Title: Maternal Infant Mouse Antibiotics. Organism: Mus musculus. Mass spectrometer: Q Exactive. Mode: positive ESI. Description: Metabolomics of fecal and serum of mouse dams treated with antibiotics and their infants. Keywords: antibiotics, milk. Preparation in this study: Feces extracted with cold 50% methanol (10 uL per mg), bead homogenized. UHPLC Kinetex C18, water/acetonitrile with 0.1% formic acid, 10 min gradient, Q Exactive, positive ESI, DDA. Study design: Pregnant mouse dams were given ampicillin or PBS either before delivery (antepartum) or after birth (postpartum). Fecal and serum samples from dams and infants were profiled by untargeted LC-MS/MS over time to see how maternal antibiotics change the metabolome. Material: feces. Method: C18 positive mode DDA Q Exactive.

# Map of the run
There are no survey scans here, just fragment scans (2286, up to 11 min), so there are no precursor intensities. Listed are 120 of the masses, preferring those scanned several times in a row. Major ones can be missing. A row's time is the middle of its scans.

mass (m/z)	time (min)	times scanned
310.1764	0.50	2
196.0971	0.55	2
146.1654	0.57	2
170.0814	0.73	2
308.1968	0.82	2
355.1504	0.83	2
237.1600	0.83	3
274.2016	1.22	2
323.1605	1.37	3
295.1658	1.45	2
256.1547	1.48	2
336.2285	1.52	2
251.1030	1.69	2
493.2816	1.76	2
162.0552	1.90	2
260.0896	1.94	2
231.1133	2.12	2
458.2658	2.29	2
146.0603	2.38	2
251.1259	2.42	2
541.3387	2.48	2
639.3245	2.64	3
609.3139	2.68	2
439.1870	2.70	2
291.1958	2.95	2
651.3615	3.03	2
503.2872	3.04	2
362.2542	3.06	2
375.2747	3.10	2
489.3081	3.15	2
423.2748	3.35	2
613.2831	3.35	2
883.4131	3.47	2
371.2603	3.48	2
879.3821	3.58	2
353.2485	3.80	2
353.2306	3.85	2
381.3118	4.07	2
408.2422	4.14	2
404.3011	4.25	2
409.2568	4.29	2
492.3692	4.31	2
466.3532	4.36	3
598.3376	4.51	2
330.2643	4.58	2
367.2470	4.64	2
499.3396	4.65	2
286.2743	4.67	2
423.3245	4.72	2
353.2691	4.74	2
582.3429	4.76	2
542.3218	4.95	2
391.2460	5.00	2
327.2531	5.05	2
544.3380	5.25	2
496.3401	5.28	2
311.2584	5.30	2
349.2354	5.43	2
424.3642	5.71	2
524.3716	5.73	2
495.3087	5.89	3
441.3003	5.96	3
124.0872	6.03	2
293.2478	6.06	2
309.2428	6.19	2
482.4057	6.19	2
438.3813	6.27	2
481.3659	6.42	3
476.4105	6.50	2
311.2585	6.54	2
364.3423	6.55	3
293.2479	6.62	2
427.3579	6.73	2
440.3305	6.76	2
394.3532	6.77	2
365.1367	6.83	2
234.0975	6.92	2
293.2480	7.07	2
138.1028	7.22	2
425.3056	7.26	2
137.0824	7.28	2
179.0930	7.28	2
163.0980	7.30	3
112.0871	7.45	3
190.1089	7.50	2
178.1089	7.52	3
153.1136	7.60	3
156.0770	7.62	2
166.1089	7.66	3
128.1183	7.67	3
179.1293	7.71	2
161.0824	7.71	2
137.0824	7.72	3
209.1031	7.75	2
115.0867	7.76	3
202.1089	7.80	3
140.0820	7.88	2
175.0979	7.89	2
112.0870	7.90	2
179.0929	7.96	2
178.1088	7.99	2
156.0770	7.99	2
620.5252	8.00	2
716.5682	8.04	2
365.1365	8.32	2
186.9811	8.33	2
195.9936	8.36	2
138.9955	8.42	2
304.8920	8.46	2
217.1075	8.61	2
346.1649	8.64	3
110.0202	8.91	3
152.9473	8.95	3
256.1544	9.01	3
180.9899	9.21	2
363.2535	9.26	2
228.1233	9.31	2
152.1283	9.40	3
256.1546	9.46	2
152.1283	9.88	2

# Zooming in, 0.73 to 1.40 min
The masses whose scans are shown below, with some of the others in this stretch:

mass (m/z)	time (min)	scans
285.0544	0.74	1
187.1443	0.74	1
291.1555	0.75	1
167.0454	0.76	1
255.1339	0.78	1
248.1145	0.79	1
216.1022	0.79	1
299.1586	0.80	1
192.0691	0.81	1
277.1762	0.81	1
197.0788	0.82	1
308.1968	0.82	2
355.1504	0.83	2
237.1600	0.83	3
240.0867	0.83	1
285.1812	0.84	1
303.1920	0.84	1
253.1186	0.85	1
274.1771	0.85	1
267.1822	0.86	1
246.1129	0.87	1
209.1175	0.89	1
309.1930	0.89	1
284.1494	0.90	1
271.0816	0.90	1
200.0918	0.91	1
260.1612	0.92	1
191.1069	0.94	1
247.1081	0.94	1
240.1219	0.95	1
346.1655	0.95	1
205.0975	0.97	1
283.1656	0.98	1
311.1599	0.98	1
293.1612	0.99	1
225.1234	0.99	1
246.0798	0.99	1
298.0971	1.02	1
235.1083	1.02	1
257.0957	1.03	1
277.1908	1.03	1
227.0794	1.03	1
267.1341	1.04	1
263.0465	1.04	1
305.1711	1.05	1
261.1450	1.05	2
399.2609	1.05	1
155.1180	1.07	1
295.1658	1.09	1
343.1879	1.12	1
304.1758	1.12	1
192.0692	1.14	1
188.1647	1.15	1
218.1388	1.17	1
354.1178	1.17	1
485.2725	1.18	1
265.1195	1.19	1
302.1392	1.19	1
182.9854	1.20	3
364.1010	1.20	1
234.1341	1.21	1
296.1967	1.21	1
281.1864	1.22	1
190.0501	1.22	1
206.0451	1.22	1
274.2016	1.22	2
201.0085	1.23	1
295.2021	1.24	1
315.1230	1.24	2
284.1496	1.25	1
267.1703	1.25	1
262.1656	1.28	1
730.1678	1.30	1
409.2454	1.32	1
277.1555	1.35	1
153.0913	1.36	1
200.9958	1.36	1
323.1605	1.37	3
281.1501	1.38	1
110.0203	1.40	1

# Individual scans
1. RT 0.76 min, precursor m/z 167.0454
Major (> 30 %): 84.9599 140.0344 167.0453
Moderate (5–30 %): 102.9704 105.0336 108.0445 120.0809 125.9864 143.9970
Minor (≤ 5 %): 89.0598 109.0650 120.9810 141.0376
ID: Likely formula C7H6N2O3 ([M+H]+, ion C7H7N2O3+). Some main peaks are unassigned, so the spectrum may be mixed.

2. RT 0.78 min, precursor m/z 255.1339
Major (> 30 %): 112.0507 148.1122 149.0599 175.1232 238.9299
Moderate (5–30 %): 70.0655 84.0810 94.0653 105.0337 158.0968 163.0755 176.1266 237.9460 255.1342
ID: Likely pyrraline, NC(CCCCn1c(C=O)ccc1CO)C(=O)O or a close isomer (C12H18N2O4, [M+H]+). Likely class: Carboxylic acids and derivatives.
Peak formulas, by exact mass: 255.1342 = C12H19N2O4+ precursor; 175.1232 = C11H15N2+ (CH4O4 lost); 163.0755 = C10H11O2+ (C2H8N2O2 lost); 158.0968 = C11H12N+; 149.0599 = C9H9O2+ (C3H10N2O2 lost); 148.1122 = C10H14N+ (C2H5NO4 lost); 105.0337 = C7H5O+ (C5H14N2O3 lost); 94.0653 = C6H8N+ (C6H11NO4 lost); 84.0810 = C5H10N+ (C7H9NO4 lost); 70.0655 = C4H8N+ (C8H11NO4 lost)
Candidates for C12H18N2O4 [M+H]+, with the chance of each: pyrraline, NC(CCCCn1c(C=O)ccc1CO)C(=O)O, p=47%; none of these, p=53%

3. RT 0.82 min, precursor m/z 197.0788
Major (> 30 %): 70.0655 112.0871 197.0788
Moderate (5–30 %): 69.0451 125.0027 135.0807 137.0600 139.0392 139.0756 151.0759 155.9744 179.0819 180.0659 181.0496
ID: By mass alone: 139.0392 C7H7O3+, 69.0451 C3H5N2+.

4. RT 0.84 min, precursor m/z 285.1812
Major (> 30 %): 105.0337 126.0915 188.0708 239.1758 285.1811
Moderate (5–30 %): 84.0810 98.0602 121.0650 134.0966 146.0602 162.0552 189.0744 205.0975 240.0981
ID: The ion is C14H25N2O4+.
Peak formulas, by exact mass: 285.1811 = C14H25N2O4+ precursor; 239.1758 = C13H23N2O2+ (CH2O2 lost); 205.0975 = C11H13N2O2+; 146.0602 = C9H8NO+; 134.0966 = C9H12N+ (C5H13NO4 lost); 126.0915 = C7H12NO+ (C7H13NO3 lost); 121.0650 = C8H9O+ (C6H16N2O3 lost); 105.0337 = C7H5O+; 98.0602 = C5H8NO+ (C9H17NO3 lost); 84.0810 = C5H10N+

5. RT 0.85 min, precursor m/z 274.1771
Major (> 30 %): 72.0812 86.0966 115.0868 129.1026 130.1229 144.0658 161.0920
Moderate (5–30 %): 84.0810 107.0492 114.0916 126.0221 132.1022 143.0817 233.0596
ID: Tentative composition C12H24N3O4+.
Peak formulas, by exact mass: 161.0920 = C6H13N2O3+ (C6H11NO lost); 144.0658 = C6H10NO3+ (C6H14N2O lost); 143.0817 = C6H11N2O2+ (C6H13NO2 lost); 132.1022 = C6H14NO2+ (C6H10N2O2 lost); 130.1229 = C7H16NO+ (C5H8N2O3 lost); 129.1026 = C6H13N2O+ (C6H11NO3 lost); 115.0868 = C5H11N2O+ (C7H13NO3 lost); 114.0916 = C6H12NO+ (C6H12N2O3 lost); 107.0492 = C7H7O+; 86.0966 = C5H12N+ (C7H12N2O4 lost); 84.0810 = C5H10N+ (C7H14N2O4 lost); 72.0812 = C4H10N+

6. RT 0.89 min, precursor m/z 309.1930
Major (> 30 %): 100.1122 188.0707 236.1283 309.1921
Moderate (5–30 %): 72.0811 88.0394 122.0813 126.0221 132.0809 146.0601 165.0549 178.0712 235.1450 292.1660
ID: Ranked ion formulas (unconfirmed): C15H25N4O3+ 0.75. If right, neutral C15H24N4O3, [M+H]+. Assuming C15H25N4O3+: fragment formulas: 292.1660 C15H22N3O3+, 236.1283 C13H18NO3+, 235.1450 C13H19N2O2+, 165.0549 C9H9O3+, 146.0601 C9H8NO+, 132.0809 C9H10N+, 122.0813 C4H12NO3+, 100.1122 C6H14N+, 88.0394 C3H6NO2+, 72.0811 C4H10N+. Mass differences fit NH3 to 292.1660.

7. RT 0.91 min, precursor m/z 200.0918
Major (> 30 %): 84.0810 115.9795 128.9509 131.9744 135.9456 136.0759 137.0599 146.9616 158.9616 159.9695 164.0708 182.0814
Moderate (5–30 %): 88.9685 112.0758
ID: The ion is C9H14NO4+. A better scan would help confirm this. Some main peaks are unassigned, so the spectrum may be mixed.

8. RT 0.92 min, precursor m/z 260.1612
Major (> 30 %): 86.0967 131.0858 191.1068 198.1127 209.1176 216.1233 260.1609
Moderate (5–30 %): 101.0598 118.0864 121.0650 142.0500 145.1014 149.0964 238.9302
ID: By mass alone: 149.0964 C10H13O+, 142.0500 C6H8NO3+, 121.0650 C8H9O+, 118.0864 C5H12NO2+, 101.0598 C5H9O2+, 86.0967 C5H12N+. Often a marker: 86.0967 (leucine or isoleucine immonium); isomers are possible.

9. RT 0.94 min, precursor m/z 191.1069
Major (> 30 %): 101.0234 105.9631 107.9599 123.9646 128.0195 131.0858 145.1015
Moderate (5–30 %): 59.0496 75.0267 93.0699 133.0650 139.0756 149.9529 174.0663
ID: The ion is C12H15O2+.

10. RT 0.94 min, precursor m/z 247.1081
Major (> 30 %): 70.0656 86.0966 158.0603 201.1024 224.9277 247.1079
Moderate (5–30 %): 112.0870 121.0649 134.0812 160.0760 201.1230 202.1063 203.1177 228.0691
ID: Likely formula C13H14N2O3 ([M+H]+, ion C13H15N2O3+).
Peak formulas, by exact mass: 247.1079 = C13H15N2O3+ precursor; 203.1177 = C12H15N2O+ (CO2 lost); 201.1024 = C12H13N2O+ (CH2O2 lost); 160.0760 = C10H10NO+ (C3H5NO2 lost); 158.0603 = C10H8NO+ (C3H7NO2 lost); 121.0649 = C8H9O+ (C5H6N2O2 lost); 70.0656 = C4H8N+ (C9H7NO3 lost)

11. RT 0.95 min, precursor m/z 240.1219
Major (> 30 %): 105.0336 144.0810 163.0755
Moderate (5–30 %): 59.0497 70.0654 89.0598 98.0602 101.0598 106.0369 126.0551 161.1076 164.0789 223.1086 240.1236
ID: By mass alone: 161.1076 C10H13N2+, 126.0551 C6H8NO2+, 101.0598 C5H9O2+, 98.0602 C5H8NO+, 89.0598 C4H9O2+, 70.0654 C4H8N+, 59.0497 C3H7O+.

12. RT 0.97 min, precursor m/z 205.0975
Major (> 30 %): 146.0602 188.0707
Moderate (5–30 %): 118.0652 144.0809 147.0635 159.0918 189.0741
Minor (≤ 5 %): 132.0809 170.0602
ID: [M+H]+ of Tryptophan (C11H12N2O2); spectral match. NC(Cc1c[nH]c2ccccc12)C(=O)O Alternative with the same formula: O=C(O)CNCc1c[nH]c2ccccc12. (Indoles and derivatives).
Peak formulas, by exact mass: 188.0707 = C11H10NO2+ (NH3 lost); 170.0602 = C11H8NO+ (H2O + NH3 lost); 159.0918 = C10H11N2+ (CH2O2 lost); 146.0602 = C9H8NO+ (C2H5NO lost); 144.0809 = C10H10N+ (CH3NO2 lost); 132.0809 = C9H10N+ (C2H3NO2 lost); 118.0652 = C8H8N+ (C3H5NO2 lost)

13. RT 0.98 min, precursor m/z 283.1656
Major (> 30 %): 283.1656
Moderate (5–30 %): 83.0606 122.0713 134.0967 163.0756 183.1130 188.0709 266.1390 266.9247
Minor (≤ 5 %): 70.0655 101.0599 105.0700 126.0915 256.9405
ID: Tentative composition C14H23N2O4+.
Peak formulas, by exact mass: 283.1656 = C14H23N2O4+ precursor; 266.1390 = C14H20NO4+ (NH3 lost); 188.0709 = C11H10NO2+; 183.1130 = C9H15N2O2+ (C5H8O2 lost); 163.0756 = C10H11O2+ (C4H12N2O2 lost); 134.0967 = C9H12N+ (C5H11NO4 lost); 126.0915 = C7H12NO+ (C7H11NO3 lost); 105.0700 = C8H9+ (C6H14N2O4 lost); 101.0599 = C5H9O2+ (C9H14N2O2 lost); 83.0606 = C4H7N2+; 70.0655 = C4H8N+

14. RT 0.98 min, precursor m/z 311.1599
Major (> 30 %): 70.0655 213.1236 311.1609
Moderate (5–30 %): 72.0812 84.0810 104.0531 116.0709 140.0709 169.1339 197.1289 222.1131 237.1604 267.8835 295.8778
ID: Tentative composition C15H23N2O5+. A better scan would help confirm this.
Peak formulas, by exact mass: 311.1609 = C15H23N2O5+ precursor; 237.1604 = C13H21N2O2+ (C2H2O3 lost); 222.1131 = C12H16NO3+ (C3H7NO2 lost); 213.1236 = C10H17N2O3+ (C5H6O2 lost); 197.1289 = C10H17N2O2+ (C5H6O3 lost); 169.1339 = C9H17N2O+ (C6H6O4 lost); 140.0709 = C7H10NO2+ (C8H13NO3 lost); 116.0709 = C5H10NO2+ (C10H13NO3 lost); 84.0810 = C5H10N+; 72.0812 = C4H10N+; 70.0655 = C4H8N+

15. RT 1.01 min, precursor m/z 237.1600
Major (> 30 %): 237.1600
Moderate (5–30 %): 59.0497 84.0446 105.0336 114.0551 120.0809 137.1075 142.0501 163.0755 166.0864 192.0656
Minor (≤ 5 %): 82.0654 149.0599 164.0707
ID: Tentative composition C13H21N2O2+. A better scan would help confirm this.
Peak formulas, by exact mass: 237.1600 = C13H21N2O2+ precursor; 166.0864 = C9H12NO2+ (C4H9N lost); 164.0707 = C9H10NO2+ (C4H11N lost); 163.0755 = C10H11O2+ (C3H10N2 lost); 149.0599 = C9H9O2+ (C4H12N2 lost); 137.1075 = C8H13N2+ (C5H8O2 lost); 120.0809 = C8H10N+ (C5H11NO2 lost); 114.0551 = C5H8NO2+ (C8H13N lost); 105.0336 = C7H5O+ (C6H16N2O lost); 84.0446 = C4H6NO+ (C9H15NO lost); 82.0654 = C5H8N+ (C8H13NO2 lost); 59.0497 = C3H7O+ (C10H14N2O lost)

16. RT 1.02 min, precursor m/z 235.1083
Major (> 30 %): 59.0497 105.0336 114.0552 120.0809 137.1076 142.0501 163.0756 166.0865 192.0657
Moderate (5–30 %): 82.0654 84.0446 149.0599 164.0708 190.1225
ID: Tentative composition C12H15N2O3+.
Peak formulas, by exact mass: 192.0657 = C10H10NO3+ (C2H5N lost); 166.0865 = C9H12NO2+ (C3H3NO lost); 164.0708 = C9H10NO2+ (C3H5NO lost); 163.0756 = C10H11O2+ (C2H4N2O lost); 149.0599 = C9H9O2+ (C3H6N2O lost); 142.0501 = C6H8NO3+ (C6H7N lost); 137.1076 = C8H13N2+ (C4H2O3 lost); 120.0809 = C8H10N+ (C4H5NO3 lost); 114.0552 = C5H8NO2+ (C7H7NO lost); 105.0336 = C7H5O+ (C5H10N2O2 lost); 84.0446 = C4H6NO+ (C8H9NO2 lost); 82.0654 = C5H8N+ (C7H7NO3 lost); 59.0497 = C3H7O+ (C9H8N2O2 lost)

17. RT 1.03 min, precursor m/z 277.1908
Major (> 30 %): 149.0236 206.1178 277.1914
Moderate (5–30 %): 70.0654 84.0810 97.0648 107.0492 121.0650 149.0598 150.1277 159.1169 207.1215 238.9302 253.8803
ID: Likely formula C16H24N2O2 ([M+H]+, ion C16H25N2O2+).
Peak formulas, by exact mass: 277.1914 = C16H25N2O2+ precursor; 206.1178 = C12H16NO2+ (C4H9N lost); 159.1169 = C12H15+ (C4H10N2O2 lost); 150.1277 = C10H16N+ (C6H9NO2 lost); 149.0598 = C9H9O2+ (C7H16N2 lost); 121.0650 = C8H9O+ (C8H16N2O lost); 107.0492 = C7H7O+ (C9H18N2O lost); 97.0648 = C6H9O+ (C10H16N2O lost); 84.0810 = C5H10N+ (C11H15NO2 lost); 70.0654 = C4H8N+

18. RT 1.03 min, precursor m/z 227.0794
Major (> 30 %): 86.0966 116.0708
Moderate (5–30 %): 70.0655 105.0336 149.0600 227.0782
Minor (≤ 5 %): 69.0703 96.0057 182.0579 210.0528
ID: Appears at about the same time as scan 12, and the two masses fit one molecule, C11H12N2O2, as [M+H]+ there and [M+Na]+ here. Tentatively Tryptophan, NC(Cc1c[nH]c2ccccc12)C(=O)O (C11H12N2O2, [M+Na]+).
Peak formulas, by exact mass: 227.0782 = C11H12N2NaO2+ precursor; 182.0579 = C10H9NNaO+ (CH3NO lost); 149.0600 = C9H9O2+ (C2H3N2Na lost); 116.0708 = C5H10NO2+ (C6H2NNa lost); 105.0336 = C7H5O+ (C4H7N2NaO lost); 96.0057 = C2H3NNaO2+ (C9H9N lost); 70.0655 = C4H8N+ (C7H4NNaO2 lost)
Candidates for C11H12N2O2 [M+Na]+, with the chance of each: Tryptophan, NC(Cc1c[nH]c2ccccc12)C(=O)O, p=57%; none of these, p=43%

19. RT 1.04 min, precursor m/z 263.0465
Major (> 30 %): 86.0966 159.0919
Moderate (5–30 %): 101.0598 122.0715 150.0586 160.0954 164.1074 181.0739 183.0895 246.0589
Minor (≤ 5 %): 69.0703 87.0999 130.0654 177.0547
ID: Likely formula C10H12N2O3S ([M+Na]+, ion C10H12N2NaO3S+).
Peak formulas, by exact mass: 183.0895 = C10H12N2Na+ (SO3 lost); 181.0739 = C10H10N2Na+ (H2O3S lost); 159.0919 = C10H11N2+ (HNaO3S lost); 130.0654 = C9H8N+ (CH4NNaO3S lost); 101.0598 = C5H9O2+ (C5H3N2NaOS lost); 69.0703 = C5H9+ (C5H3N2NaO3S lost)

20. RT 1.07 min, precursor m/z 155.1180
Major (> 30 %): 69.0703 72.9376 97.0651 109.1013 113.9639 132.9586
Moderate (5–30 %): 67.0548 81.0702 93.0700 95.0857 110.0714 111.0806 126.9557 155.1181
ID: Tentative composition C8H15N2O+.

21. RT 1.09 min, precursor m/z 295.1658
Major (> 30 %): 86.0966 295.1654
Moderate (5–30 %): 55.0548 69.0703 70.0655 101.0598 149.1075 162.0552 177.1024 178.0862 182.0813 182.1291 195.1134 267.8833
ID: [M+H]+ of C15H22N2O4; a weak lead is H-Leu-Tyr-OH, CC(C)CC(N)C(=O)NC(Cc1ccc(O)cc1)C(=O)O or something close to it.
Peak formulas, by exact mass: 295.1654 = C15H23N2O4+ precursor; 195.1134 = C10H15N2O2+ (C5H8O2 lost); 182.0813 = C9H12NO3+ (C6H11NO lost); 178.0862 = C10H12NO2+ (C5H11NO2 lost); 177.1024 = C10H13N2O+ (C5H10O3 lost); 162.0552 = C9H8NO2+ (C6H15NO2 lost); 149.1075 = C9H13N2+ (C6H10O4 lost); 101.0598 = C5H9O2+ (C10H14N2O2 lost); 86.0966 = C5H12N+; 70.0655 = C4H8N+; 69.0703 = C5H9+; 55.0548 = C4H7+

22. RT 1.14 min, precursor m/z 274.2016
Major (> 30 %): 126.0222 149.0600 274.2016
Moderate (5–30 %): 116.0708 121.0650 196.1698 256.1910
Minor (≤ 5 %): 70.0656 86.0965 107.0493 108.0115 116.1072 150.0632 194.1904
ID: Likely formula C14H27NO4 ([M+H]+, ion C14H28NO4+).
Peak formulas, by exact mass: 274.2016 = C14H28NO4+ precursor; 256.1910 = C14H26NO3+ (H2O lost); 196.1698 = C12H22NO+ (C2H6O3 lost); 194.1904 = C13H24N+ (CH4O4 lost); 149.0600 = C9H9O2+; 121.0650 = C8H9O+; 116.1072 = C6H14NO+ (C8H14O3 lost); 116.0708 = C5H10NO2+ (C9H18O2 lost); 107.0493 = C7H7O+; 86.0965 = C5H12N+ (C9H16O4 lost); 70.0656 = C4H8N+
Candidates for C14H27NO4 [M+H]+, with the chance of each: CC1NC(CCCCCC(O)CC(=O)O)CCC1O (in silico), p=12%; CCCC(O)CC1CCCC(CC(O)CC(=O)O)N1 (in silico), p=3%; none of these, p=85%

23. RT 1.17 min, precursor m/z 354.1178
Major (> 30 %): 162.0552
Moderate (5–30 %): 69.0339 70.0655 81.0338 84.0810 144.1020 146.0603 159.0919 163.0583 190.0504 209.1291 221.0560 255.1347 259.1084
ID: Tentative composition C16H20NO8+. A better scan would help confirm this.
Peak formulas, by exact mass: 190.0504 = C10H8NO3+ (C6H12O5 lost); 162.0552 = C9H8NO2+ (C7H12O6 lost); 146.0603 = C9H8NO+; 144.1020 = C7H14NO2+; 84.0810 = C5H10N+; 81.0338 = C5H5O+; 70.0655 = C4H8N+; 69.0339 = C4H5O+
Candidates for C16H19NO8 [M+H]+, with the chance of each: O=C(Cc1c[nH]c2ccc(O)cc12)OC1C(O)C(O)C(O)C(O)C1O (in silico), p=7%; 2-oxindole-3-acetyl-glucose, O=C(CC1C(=O)Nc2ccccc21)OC1OC(CO)C(O)C(O)C1O, p=4%; none of these, p=89%

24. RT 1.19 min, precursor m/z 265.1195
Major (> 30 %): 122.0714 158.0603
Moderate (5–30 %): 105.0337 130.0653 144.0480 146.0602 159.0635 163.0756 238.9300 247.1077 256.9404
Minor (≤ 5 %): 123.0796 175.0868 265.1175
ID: Tentative composition C13H17N2O4+. A better scan would help confirm this.
Peak formulas, by exact mass: 265.1175 = C13H17N2O4+ precursor; 247.1077 = C13H15N2O3+ (H2O lost); 175.0868 = C10H11N2O+ (C3H6O3 lost); 163.0756 = C10H11O2+ (C3H6N2O2 lost); 158.0603 = C10H8NO+ (C3H9NO3 lost); 146.0602 = C9H8NO+ (C4H9NO3 lost); 130.0653 = C9H8N+ (C4H9NO4 lost); 105.0337 = C7H5O+ (C6H12N2O3 lost)

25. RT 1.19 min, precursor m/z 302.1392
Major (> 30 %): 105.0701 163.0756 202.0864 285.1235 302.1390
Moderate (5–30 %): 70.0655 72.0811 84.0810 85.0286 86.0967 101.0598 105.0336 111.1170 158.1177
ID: Tentative composition C17H20NO4+.
Peak formulas, by exact mass: 302.1390 = C17H20NO4+ precursor; 202.0864 = C12H12NO2+ (C5H8O2 lost); 163.0756 = C10H11O2+ (C7H9NO2 lost); 111.1170 = C8H15+ (C9H5NO4 lost); 105.0701 = C8H9+ (C9H11NO4 lost); 105.0336 = C7H5O+ (C10H15NO3 lost); 101.0598 = C5H9O2+; 86.0967 = C5H12N+; 85.0286 = C4H5O2+; 84.0810 = C5H10N+; 72.0811 = C4H10N+; 70.0655 = C4H8N+

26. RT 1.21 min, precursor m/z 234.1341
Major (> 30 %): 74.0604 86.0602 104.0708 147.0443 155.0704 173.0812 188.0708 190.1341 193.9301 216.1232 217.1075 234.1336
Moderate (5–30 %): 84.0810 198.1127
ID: Likely formula C10H19NO5 ([M+H]+, ion C10H20NO5+).
Peak formulas, by exact mass: 234.1336 = C10H20NO5+ precursor; 217.1075 = C10H17O5+ (NH3 lost); 216.1232 = C10H18NO4+ (H2O lost); 198.1127 = C10H16NO3+ (2 H2O lost); 173.0812 = C8H13O4+ (C2H7NO lost); 155.0704 = C8H11O3+; 104.0708 = C4H10NO2+ (C6H10O3 lost); 86.0602 = C4H8NO+ (C6H12O4 lost); 84.0810 = C5H10N+ (C5H10O5 lost); 74.0604 = C3H8NO+ (C7H12O4 lost)

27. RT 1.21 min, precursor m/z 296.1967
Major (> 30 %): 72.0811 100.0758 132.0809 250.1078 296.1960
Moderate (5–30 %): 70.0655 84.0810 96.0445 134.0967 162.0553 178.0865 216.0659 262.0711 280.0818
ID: By mass alone: 134.0967 C9H12N+, 132.0809 C9H10N+, 100.0758 C5H10NO+, 96.0445 C5H6NO+, 84.0810 C5H10N+, 72.0811 C4H10N+, 70.0655 C4H8N+. Often a marker: 84.0810 (lysine or pipecolate immonium), 70.0655 (proline immonium); isomers are possible.

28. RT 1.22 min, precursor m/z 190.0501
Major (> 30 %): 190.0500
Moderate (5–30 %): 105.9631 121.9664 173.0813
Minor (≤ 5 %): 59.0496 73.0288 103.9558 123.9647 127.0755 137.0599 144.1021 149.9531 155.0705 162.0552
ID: The ion is C10H8NO3+. A better scan would help confirm this.

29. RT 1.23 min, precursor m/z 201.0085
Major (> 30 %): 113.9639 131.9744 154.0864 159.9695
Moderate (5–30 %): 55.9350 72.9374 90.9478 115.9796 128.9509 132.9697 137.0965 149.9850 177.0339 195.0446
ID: Reads as inorganic or metal-containing ion.

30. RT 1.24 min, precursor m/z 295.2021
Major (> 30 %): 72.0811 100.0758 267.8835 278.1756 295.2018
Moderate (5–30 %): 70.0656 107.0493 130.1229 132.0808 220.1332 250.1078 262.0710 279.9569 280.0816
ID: Tentative composition C16H27N2O3+.
Peak formulas, by exact mass: 295.2018 = C16H27N2O3+ precursor; 278.1756 = C16H24NO3+ (NH3 lost); 220.1332 = C13H18NO2+ (C3H9NO lost); 132.0808 = C9H10N+ (C7H17NO3 lost); 130.1229 = C7H16NO+ (C9H11NO2 lost); 107.0493 = C7H7O+ (C9H20N2O2 lost); 100.0758 = C5H10NO+ (C11H17NO2 lost); 72.0811 = C4H10N+; 70.0656 = C4H8N+

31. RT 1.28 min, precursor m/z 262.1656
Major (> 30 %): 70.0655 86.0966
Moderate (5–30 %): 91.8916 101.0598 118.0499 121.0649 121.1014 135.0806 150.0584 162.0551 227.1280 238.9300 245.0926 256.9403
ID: Likely formula C12H23NO5 ([M+H]+, ion C12H24NO5+). A better scan would help confirm this.
Peak formulas, by exact mass: 227.1280 = C12H19O4+ (H2O + NH3 lost); 135.0806 = C9H11O+; 121.0649 = C8H9O+; 118.0499 = C4H8NO3+ (C8H16O2 lost); 101.0598 = C5H9O2+ (C7H15NO3 lost); 86.0966 = C5H12N+ (C7H12O5 lost); 70.0655 = C4H8N+ (C8H16O5 lost)
Candidates for C12H23NO5 [M+H]+, with the chance of each: CC(C)CC(NC(=O)C(O)C(C)(C)CO)C(=O)O, p=9%; CCC(C)C(NC(=O)C(O)C(C)(C)CO)C(=O)O (in silico), p=3%; none of these, p=88%

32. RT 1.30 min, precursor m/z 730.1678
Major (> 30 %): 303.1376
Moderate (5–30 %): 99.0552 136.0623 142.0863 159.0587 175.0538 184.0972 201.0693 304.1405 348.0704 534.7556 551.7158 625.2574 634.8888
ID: Tentatively 3'-dephospho-acetyl-coenzyme A, CC(=O)SCCNC(=O)CCNC(=O)C(O)C(C)(C)COP(=O)(O)OP(=O)(O)OCC1OC(n2cnc3c(N)ncnc32)C(O)C1O (C23H37N7O14P2S, [M+H]+).
Peak formulas, by exact mass: 159.0587 = C6H11N2OS+; 136.0623 = C5H6N5+; 99.0552 = C4H7N2O+
Candidates for C23H37N7O14P2S [M+H]+, with the chance of each: 3'-dephospho-acetyl-coenzyme A, CC(=O)SCCNC(=O)CCNC(=O)C(O)C(C)(C)COP(=O)(O)OP(=O)(O)OCC1OC(n2cnc3c(N)ncnc32)C(O)C1O, p=69%; none of these, p=31%

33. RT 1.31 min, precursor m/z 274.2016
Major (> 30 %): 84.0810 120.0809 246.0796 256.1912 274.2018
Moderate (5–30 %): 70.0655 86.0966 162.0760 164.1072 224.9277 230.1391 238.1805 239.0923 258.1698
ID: Likely formula C14H27NO4 ([M+H]+, ion C14H28NO4+). A better scan would help confirm this.
Peak formulas, by exact mass: 274.2018 = C14H28NO4+ precursor; 258.1698 = C13H24NO4+ (CH4 lost); 256.1912 = C14H26NO3+ (H2O lost); 238.1805 = C14H24NO2+ (2 H2O lost); 230.1391 = C11H20NO4+ (C3H8 lost); 162.0760 = C6H12NO4+ (C8H16 lost); 120.0809 = C8H10N+; 86.0966 = C5H12N+ (C9H16O4 lost); 84.0810 = C5H10N+ (C9H18O4 lost); 70.0655 = C4H8N+
Candidates for C14H27NO4 [M+H]+, with the chance of each: CC1NC(CCCCCC(O)CC(=O)O)CCC1O (in silico), p=10%; none of these, p=90%

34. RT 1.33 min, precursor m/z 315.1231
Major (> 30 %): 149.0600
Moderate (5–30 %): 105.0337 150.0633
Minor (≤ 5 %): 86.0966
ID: [M+H]+ of C18H18O5, probably Diethylene glycol dibenzoate, O=C(OCCOCCOC(=O)c1ccccc1)c1ccccc1.
Peak formulas, by exact mass: 149.0600 = C9H9O2+ (C9H10O3 lost); 105.0337 = C7H5O+ benzoyl
Candidates for C18H18O5 [M+H]+, with the chance of each: Diethylene glycol dibenzoate, O=C(OCCOCCOC(=O)c1ccccc1)c1ccccc1, p=84%; none of these, p=16%

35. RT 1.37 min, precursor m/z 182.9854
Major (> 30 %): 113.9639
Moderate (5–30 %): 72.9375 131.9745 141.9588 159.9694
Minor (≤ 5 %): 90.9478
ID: Reads as inorganic or metal-containing ion.

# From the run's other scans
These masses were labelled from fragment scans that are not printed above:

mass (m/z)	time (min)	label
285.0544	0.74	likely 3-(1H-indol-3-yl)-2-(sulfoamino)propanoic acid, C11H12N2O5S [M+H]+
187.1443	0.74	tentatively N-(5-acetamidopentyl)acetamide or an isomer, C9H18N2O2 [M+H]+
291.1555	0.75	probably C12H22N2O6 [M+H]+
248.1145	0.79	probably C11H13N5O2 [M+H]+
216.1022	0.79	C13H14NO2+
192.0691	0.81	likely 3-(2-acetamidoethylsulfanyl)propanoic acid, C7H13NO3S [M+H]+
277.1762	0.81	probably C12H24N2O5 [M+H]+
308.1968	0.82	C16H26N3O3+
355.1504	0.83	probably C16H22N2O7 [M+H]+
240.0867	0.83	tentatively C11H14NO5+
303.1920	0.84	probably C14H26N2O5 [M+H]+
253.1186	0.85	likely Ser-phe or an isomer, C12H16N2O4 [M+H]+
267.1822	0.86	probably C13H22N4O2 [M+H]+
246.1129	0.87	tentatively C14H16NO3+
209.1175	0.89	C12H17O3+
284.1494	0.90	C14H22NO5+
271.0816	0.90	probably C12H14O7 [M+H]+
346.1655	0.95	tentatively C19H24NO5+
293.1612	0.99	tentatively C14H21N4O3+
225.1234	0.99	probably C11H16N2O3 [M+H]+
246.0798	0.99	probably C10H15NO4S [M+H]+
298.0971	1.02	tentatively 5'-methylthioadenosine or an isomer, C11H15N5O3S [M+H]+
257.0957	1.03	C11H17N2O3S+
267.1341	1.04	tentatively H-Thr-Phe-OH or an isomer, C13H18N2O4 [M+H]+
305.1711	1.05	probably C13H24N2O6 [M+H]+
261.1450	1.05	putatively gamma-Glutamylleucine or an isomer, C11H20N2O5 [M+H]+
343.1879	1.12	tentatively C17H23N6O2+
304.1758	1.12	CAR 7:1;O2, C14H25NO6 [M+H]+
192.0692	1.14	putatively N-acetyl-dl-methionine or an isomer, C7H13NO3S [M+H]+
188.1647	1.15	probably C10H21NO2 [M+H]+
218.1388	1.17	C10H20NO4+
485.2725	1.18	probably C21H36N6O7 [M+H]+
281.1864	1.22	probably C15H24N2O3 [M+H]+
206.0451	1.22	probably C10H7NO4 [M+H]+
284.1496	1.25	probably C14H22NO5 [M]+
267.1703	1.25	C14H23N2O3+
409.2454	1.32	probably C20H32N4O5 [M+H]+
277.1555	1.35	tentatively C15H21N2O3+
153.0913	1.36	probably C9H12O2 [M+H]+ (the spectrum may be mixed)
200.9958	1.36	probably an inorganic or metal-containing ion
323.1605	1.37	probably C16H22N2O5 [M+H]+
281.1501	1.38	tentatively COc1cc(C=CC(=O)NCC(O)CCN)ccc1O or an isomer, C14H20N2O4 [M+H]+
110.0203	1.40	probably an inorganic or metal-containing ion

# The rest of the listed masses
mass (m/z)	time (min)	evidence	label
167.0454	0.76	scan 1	probably C7H6N2O3 [M+H]+ (the spectrum may be mixed)
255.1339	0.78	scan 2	likely pyrraline or an isomer, C12H18N2O4 [M+H]+
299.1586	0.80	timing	probably [M+Na]+ of the molecule that gives 277.1762 (C12H24N2O5)
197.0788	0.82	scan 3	unlabelled
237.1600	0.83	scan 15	tentatively C13H21N2O2+
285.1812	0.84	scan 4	C14H25N2O4+
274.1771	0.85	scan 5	tentatively C12H24N3O4+
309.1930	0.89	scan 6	unlabelled
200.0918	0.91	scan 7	probably C9H14NO4+ (the spectrum may be mixed)
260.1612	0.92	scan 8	unlabelled
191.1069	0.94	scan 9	probably C12H15O2+
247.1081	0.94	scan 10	probably C13H14N2O3 [M+H]+
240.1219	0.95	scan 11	unlabelled
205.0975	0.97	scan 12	putatively Tryptophan or an isomer, C11H12N2O2 [M+H]+
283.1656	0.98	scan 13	tentatively C14H23N2O4+
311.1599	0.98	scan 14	tentatively C15H23N2O5+
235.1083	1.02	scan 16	tentatively C12H15N2O3+
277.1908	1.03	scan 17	probably C16H24N2O2 [M+H]+
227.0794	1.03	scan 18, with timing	probably [M+Na]+ of the molecule that gives 205.0975 (putatively Tryptophan or an isomer)
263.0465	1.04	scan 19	probably C10H12N2O3S [M+Na]+
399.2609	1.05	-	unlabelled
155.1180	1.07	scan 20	tentatively C8H15N2O+
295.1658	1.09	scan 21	tentatively H-Leu-Tyr-OH or an isomer, C15H22N2O4 [M+H]+
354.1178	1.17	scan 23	tentatively C16H20NO8+
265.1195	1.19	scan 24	tentatively C13H17N2O4+
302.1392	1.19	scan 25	tentatively C17H20NO4+
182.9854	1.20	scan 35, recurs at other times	probably an inorganic or metal-containing ion (perhaps background, or a peak's tail)
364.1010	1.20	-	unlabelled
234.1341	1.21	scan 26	probably C10H19NO5 [M+H]+
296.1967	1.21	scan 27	unlabelled
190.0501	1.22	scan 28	probably C10H8NO3+
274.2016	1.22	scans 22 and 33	probably C14H27NO4 [M+H]+
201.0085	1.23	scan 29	probably an inorganic or metal-containing ion
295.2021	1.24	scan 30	tentatively C16H27N2O3+
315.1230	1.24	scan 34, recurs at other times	likely Diethylene glycol dibenzoate, C18H18O5 [M+H]+, usually a lab contaminant (perhaps background, or a peak's tail)
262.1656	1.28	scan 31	probably C12H23NO5 [M+H]+
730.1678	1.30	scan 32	tentatively 3'-dephospho-acetyl-coenzyme A, C23H37N7O14P2S [M+H]+

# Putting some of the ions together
- At 0.81 min, 2 masses probably come from one molecule, C12H24N2O5: 277.1762 [M+H]+ and 299.1586 [M+Na]+.
- At 0.97 min, 2 masses probably come from one molecule, putatively Tryptophan or an isomer (C11H12N2O2): 205.0975 [M+H]+ and 227.0794 [M+Na]+.